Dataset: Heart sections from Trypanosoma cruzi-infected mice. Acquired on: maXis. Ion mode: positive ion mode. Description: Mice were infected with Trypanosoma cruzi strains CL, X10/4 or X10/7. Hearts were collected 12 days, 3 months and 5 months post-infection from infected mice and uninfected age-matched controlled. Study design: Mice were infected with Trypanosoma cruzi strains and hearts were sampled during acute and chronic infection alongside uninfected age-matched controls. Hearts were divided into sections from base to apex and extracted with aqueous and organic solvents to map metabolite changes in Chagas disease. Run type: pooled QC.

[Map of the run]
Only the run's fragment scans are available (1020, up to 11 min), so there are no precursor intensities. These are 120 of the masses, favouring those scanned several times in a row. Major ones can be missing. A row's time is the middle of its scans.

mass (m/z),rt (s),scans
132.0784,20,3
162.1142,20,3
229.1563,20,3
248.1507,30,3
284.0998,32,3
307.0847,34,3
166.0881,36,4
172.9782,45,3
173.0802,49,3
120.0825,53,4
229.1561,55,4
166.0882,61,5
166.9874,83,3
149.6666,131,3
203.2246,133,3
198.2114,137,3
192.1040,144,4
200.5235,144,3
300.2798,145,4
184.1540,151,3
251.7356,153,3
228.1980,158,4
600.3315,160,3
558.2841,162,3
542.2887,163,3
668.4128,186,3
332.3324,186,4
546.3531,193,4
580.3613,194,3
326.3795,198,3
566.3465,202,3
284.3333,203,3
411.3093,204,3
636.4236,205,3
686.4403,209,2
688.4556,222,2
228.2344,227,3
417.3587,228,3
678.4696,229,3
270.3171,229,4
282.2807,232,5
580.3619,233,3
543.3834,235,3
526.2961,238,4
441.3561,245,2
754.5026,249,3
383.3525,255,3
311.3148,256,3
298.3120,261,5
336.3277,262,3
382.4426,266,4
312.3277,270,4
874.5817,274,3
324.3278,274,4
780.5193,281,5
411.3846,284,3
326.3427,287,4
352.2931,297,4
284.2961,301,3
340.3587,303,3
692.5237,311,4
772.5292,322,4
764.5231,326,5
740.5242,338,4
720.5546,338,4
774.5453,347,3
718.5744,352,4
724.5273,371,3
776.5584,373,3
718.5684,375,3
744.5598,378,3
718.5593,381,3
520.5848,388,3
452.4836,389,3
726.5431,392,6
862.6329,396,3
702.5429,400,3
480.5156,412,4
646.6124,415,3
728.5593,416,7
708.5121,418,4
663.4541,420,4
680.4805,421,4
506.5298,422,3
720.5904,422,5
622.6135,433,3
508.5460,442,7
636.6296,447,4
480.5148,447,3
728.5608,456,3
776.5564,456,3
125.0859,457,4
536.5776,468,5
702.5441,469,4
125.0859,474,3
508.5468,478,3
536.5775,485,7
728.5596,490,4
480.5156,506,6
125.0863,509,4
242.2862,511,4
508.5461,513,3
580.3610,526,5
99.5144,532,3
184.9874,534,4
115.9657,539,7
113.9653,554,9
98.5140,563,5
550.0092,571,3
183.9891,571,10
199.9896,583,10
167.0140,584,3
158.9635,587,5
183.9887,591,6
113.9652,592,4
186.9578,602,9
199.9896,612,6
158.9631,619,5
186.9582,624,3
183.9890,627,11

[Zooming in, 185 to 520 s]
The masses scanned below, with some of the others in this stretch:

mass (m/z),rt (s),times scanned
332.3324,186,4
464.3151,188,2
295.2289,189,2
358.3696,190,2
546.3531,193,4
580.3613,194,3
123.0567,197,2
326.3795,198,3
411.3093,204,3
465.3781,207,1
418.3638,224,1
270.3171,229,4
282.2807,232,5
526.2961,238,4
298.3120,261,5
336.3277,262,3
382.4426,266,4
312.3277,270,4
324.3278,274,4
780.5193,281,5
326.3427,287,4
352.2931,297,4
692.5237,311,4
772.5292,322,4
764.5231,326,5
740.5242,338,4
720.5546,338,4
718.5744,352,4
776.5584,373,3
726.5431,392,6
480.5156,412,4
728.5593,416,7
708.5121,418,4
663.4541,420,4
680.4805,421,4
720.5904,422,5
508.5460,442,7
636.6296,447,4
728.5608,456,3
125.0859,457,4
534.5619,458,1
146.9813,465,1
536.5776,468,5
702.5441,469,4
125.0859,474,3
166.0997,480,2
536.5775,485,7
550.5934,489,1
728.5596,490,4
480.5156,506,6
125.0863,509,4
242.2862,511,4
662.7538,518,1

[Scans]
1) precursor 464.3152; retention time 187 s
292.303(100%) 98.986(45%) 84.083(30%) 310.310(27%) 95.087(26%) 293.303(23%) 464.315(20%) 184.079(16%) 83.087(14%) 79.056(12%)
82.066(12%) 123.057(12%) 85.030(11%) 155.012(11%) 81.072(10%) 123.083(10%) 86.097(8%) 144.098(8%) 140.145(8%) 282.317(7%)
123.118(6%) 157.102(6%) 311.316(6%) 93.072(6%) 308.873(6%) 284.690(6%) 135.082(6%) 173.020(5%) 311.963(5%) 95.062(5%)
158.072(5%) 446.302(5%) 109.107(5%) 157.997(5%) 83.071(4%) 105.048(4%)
A weak lead: LPE O-18:2, C23H46NO6P, [M+H]+.
Assigned peaks: 464.315 C23H47NO6P+ precursor; 292.303 C20H38N+; 282.317 C19H40N+; 184.079 C12H10NO+; 157.102 C12H13+; 155.012 C3H8O5P+; 140.145 C9H18N+; 135.082 C9H11O+; 123.118 C9H15+; 123.083 C8H11O+; 98.986 H4O4P+; 95.087 C7H11+; 93.072 C7H9+; 86.097 C5H12N+; 85.030 C4H5O2+; 84.083 C5H10N+; 83.087 C6H11+; 82.066 C5H8N+; 81.072 C6H9+; 79.056 C6H7+

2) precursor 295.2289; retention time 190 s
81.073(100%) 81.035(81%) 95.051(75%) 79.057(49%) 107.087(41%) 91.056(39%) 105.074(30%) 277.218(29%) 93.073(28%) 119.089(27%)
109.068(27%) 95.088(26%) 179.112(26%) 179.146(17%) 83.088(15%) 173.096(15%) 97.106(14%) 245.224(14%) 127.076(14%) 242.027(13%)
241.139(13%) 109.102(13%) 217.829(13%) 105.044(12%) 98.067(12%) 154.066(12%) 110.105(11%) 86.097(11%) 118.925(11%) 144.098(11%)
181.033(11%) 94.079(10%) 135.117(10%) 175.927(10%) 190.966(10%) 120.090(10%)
Low-mass fragments fit 109.068 C7H9O+, 95.088 C7H11+, 86.097 C5H12N+, 83.088 C6H11+, 81.073 C6H9+, 79.057 C6H7+.

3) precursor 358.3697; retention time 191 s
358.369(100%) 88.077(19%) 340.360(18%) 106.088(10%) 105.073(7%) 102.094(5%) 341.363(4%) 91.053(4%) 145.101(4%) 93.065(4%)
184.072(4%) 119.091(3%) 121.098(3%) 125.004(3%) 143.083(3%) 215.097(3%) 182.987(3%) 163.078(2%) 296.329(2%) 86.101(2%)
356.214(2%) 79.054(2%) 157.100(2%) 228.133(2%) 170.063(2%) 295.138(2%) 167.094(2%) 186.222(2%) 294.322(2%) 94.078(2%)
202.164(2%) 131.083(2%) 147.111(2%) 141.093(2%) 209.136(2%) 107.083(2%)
Tentative composition C22H48NO2+.

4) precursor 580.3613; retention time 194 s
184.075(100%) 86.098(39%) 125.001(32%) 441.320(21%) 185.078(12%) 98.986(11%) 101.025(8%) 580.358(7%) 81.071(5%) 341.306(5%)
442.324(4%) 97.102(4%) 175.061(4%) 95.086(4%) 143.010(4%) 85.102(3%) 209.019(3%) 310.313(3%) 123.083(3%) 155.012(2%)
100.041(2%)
Likely formula C28H54NO9P ([M+H]+, ion C28H55NO9P+).
Assigned peaks: 441.320 C25H46O4P+; 341.306 C21H41O3+; 184.075 C5H15NO4P+; 101.025 C4H5O3+; 98.986 H4O4P+; 97.102 C7H13+; 86.098 C5H12N+; 81.071 C6H9+

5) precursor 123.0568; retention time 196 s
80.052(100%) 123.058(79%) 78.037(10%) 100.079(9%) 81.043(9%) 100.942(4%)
[M+H]+ of C6H6N2O; best candidate, uncertain: Nicotinamide, NC(=O)c1cccnc1. Class: Pyridines and derivatives. A better scan would help confirm this.
Assigned peaks: 123.058 C6H7N2O+ precursor; 80.052 C5H6N+ loss of HNCO; 78.037 C5H4N+ loss of CH3NO
Ranked candidates for C6H6N2O [M+H]+: Nicotinamide, NC(=O)c1cccnc1 0.60; something else 0.40

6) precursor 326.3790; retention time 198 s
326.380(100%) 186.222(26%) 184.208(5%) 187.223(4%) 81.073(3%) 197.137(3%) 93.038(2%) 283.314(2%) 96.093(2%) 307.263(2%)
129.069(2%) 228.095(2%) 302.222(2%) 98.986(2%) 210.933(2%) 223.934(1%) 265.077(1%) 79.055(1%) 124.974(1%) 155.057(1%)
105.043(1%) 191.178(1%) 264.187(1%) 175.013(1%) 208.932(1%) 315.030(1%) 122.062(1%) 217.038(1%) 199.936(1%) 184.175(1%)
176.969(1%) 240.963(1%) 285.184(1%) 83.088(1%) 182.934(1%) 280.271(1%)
[M]+ of C22H48N; a weak lead is Didecyl-dimethylammonium, CCCCCCCCCC[N+](C)(C)CCCCCCCCCC or something close to it. Class: Organonitrogen compounds.
Assigned peaks: 326.380 C22H48N+ precursor; 186.222 C12H28N+; 184.208 C12H26N+

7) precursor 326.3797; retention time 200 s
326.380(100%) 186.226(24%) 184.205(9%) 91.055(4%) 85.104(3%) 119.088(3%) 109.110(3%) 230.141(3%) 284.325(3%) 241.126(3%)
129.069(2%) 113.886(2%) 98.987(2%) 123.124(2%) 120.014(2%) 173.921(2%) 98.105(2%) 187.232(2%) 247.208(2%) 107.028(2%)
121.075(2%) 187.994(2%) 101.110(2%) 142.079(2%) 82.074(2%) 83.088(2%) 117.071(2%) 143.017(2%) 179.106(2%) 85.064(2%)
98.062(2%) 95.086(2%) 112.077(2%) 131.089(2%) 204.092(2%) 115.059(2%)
Tentative composition C22H48N+.

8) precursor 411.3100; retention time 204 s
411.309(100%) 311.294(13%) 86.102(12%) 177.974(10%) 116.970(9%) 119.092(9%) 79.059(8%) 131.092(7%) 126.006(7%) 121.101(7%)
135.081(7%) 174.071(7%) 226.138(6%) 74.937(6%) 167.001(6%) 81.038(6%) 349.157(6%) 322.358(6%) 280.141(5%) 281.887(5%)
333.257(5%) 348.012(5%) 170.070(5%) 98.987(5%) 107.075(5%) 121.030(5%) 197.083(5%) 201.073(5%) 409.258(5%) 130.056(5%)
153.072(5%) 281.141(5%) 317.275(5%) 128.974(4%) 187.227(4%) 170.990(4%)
Tentative composition C22H44NaO5+. This ion alone may not settle the call.

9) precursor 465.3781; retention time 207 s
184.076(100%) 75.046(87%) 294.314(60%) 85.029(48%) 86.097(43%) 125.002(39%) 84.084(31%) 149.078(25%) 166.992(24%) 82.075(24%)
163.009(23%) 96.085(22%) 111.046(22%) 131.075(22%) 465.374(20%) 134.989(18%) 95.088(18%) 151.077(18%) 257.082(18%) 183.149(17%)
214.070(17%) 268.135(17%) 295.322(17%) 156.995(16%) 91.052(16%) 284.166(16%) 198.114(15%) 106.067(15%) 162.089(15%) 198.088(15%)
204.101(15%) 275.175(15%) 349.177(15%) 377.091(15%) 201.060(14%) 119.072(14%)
Low-mass fragments fit 95.088 C7H11+, 86.097 C5H12N+, 75.046 C3H7O2+.

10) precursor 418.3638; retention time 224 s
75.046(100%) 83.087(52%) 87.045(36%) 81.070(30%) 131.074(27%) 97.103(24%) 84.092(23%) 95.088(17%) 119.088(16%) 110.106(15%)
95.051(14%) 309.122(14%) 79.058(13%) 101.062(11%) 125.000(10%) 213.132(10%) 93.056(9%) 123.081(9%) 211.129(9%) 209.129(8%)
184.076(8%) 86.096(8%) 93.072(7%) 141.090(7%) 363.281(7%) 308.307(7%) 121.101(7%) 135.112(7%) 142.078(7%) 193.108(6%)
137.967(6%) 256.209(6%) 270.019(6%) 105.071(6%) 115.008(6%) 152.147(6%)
Tentative composition C24H49O5+. The selected precursor is its M+1 isotope peak.

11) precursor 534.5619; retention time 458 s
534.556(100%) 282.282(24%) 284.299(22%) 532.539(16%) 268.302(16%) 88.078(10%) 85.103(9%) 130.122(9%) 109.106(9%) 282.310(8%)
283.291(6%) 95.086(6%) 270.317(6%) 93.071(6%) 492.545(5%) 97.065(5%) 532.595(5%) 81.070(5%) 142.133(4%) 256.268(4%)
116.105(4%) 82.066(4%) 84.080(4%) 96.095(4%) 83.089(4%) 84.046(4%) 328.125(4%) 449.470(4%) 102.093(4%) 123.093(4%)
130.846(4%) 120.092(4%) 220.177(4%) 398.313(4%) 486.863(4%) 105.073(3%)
Low-mass fragments fit 88.078 C4H10NO+, 85.103 C6H13+, 84.080 C5H10N+. Commonly read as 84.080 (lysine or pipecolate immonium), though other structures fit.

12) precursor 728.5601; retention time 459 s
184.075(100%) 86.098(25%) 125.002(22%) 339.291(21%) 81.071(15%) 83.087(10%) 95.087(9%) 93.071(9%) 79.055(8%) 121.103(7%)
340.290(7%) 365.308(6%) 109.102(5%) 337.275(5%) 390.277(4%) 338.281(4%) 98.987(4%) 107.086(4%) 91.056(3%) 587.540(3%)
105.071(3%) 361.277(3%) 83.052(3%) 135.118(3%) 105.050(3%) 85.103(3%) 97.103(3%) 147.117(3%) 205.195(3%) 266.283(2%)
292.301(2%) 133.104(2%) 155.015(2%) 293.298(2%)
Tentative composition C41H79NO7P+.
Assigned peaks: 390.277 C20H41NO4P+; 365.308 C23H41O3+; 340.290 C20H38NO3+; 339.291 C21H39O3+; 337.275 C21H37O3+; 184.075 C5H15NO4P+; 121.103 C9H13+; 109.102 C8H13+; 95.087 C7H11+; 93.071 C7H9+; 86.098 C5H12N+; 83.087 C6H11+; 81.071 C6H9+; 79.055 C6H7+

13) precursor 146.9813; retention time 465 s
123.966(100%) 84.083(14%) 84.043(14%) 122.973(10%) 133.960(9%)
Reads as inorganic or metal-containing ion.

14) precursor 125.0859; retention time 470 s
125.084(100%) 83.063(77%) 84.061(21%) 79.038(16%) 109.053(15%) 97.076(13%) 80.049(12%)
Low-mass fragments fit 83.063 C4H7N2+.

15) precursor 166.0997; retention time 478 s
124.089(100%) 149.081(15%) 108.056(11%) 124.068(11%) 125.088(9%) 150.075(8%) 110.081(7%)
Likely formula C8H11N3O ([M+H]+, ion C8H12N3O+). A better scan would help confirm this.
Assigned peaks: 124.089 C6H10N3+ loss of C2H2O; 108.056 C5H6N3+ loss of C3H6O

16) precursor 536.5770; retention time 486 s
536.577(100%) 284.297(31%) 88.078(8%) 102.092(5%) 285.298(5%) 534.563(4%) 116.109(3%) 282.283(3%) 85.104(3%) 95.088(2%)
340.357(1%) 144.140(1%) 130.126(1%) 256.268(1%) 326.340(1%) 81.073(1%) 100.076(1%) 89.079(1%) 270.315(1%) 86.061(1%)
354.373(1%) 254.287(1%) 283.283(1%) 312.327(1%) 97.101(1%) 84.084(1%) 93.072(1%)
[M+H]+ of C36H73NO; a weak lead is N-octadecyloctadecanamide, CCCCCCCCCCCCCCCCCCNC(=O)CCCCCCCCCCCCCCCCC or something close to it.
Assigned peaks: 536.577 C36H74NO+ precursor; 284.297 C18H38NO+; 282.283 C18H36NO+; 144.140 C8H18NO+; 130.126 C7H16NO+; 116.109 C6H14NO+; 102.092 C5H12NO+; 95.088 C7H11+; 88.078 C4H10NO+; 85.104 C6H13+

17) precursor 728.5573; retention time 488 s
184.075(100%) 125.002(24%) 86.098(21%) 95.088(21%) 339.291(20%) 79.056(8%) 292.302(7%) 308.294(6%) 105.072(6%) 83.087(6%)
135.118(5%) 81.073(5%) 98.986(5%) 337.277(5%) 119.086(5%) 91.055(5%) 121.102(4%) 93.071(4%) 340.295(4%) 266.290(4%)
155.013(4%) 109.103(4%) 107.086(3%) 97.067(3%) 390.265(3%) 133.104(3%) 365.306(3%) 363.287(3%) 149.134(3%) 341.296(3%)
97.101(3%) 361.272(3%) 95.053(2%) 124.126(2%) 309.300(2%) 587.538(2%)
Tentative composition C41H79NO7P+. Class: Glycerophospholipids.
Assigned peaks: 339.291 C21H39O3+; 337.277 C21H37O3+; 292.302 C20H38N+; 266.290 C18H36N+; 184.075 C5H15NO4P+; 135.118 C10H15+; 121.102 C9H13+; 119.086 C9H11+; 105.072 C8H9+; 98.986 H4O4P+; 95.088 C7H11+; 93.071 C7H9+; 91.055 C7H7+; 86.098 C5H12N+; 83.087 C6H11+; 79.056 C6H7+

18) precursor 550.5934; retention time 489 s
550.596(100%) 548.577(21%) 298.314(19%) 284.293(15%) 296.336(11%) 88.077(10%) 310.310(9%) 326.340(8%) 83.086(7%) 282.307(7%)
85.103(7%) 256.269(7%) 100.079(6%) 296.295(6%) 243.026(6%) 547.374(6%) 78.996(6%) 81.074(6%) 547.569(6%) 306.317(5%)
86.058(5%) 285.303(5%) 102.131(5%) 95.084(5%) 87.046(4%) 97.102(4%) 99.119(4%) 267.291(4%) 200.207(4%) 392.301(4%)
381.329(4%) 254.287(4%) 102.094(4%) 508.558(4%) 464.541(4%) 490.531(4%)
Low-mass fragments fit 102.131 C6H16N+, 99.119 C7H15+, 97.102 C7H13+, 88.077 C4H10NO+, 87.046 C4H7O2+, 85.103 C6H13+, 83.086 C6H11+.

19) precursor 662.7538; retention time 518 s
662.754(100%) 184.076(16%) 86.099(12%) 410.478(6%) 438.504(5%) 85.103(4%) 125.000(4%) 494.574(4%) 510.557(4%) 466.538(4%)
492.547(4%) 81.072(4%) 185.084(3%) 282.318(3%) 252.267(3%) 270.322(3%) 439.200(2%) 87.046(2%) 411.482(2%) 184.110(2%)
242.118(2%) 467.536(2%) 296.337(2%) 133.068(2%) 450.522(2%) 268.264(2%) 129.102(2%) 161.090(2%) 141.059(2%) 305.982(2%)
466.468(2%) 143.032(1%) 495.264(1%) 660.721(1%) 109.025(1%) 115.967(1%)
Low-mass fragments fit 87.046 C4H7O2+, 86.099 C5H12N+, 85.103 C6H13+, 81.072 C6H9+.

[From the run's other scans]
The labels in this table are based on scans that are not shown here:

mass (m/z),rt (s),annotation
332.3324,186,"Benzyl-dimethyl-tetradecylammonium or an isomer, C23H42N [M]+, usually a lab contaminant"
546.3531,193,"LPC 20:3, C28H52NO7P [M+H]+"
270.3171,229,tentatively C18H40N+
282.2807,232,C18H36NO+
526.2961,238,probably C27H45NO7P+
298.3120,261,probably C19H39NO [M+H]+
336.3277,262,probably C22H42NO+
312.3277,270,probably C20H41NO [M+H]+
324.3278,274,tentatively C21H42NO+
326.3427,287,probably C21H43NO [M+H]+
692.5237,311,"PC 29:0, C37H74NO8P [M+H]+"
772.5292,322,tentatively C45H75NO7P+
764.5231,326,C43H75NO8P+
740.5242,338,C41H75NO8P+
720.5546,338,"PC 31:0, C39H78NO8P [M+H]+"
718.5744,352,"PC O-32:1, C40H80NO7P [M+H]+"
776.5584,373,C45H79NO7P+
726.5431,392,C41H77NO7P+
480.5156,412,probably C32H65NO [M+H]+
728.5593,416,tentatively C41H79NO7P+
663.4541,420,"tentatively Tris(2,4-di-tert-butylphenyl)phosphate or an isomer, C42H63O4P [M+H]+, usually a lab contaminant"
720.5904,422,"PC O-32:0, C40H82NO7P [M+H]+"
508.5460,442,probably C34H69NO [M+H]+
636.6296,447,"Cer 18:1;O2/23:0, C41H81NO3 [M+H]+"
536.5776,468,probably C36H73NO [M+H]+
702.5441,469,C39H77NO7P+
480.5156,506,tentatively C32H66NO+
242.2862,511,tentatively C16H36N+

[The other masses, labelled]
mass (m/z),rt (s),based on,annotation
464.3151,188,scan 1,"tentatively LPE O-18:2, C23H46NO6P [M+H]+"
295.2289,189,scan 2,not assigned
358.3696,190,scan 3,tentatively C22H48NO2+
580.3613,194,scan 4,probably C28H54NO9P [M+H]+
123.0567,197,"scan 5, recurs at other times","tentatively Nicotinamide, C6H6N2O [M+H]+ (perhaps background, or a peak's tail)"
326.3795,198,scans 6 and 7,"tentatively Didecyl-dimethylammonium or an isomer, C22H48N [M]+, usually a lab contaminant"
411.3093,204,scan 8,tentatively C22H44NaO5+
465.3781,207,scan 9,not assigned
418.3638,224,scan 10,perhaps an isotope peak of C24H49O5+
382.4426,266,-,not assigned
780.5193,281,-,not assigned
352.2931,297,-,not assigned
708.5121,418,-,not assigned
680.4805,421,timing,"probably [M+NH4]+ of the molecule that gives 663.4541 (tentatively Tris(2,4-di-tert-butylphenyl)phosphate or an isomer), usually a lab contaminant"
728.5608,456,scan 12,tentatively C41H79NO7P+
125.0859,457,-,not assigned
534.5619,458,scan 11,not assigned
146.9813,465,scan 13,probably an inorganic or metal-containing ion
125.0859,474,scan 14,not assigned
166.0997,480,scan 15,probably C8H11N3O [M+H]+
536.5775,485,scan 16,"tentatively N-octadecyloctadecanamide or an isomer, C36H73NO [M+H]+, usually a lab contaminant"
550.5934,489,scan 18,not assigned
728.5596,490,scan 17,tentatively C41H79NO7P+
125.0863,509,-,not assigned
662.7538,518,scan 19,not assigned

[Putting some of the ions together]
- At 420 s, 2 masses probably come from one molecule, tentatively Tris(2,4-di-tert-butylphenyl)phosphate or an isomer (C42H63O4P), usually a lab contaminant: 663.4541 [M+H]+ and 680.4805 [M+NH4]+.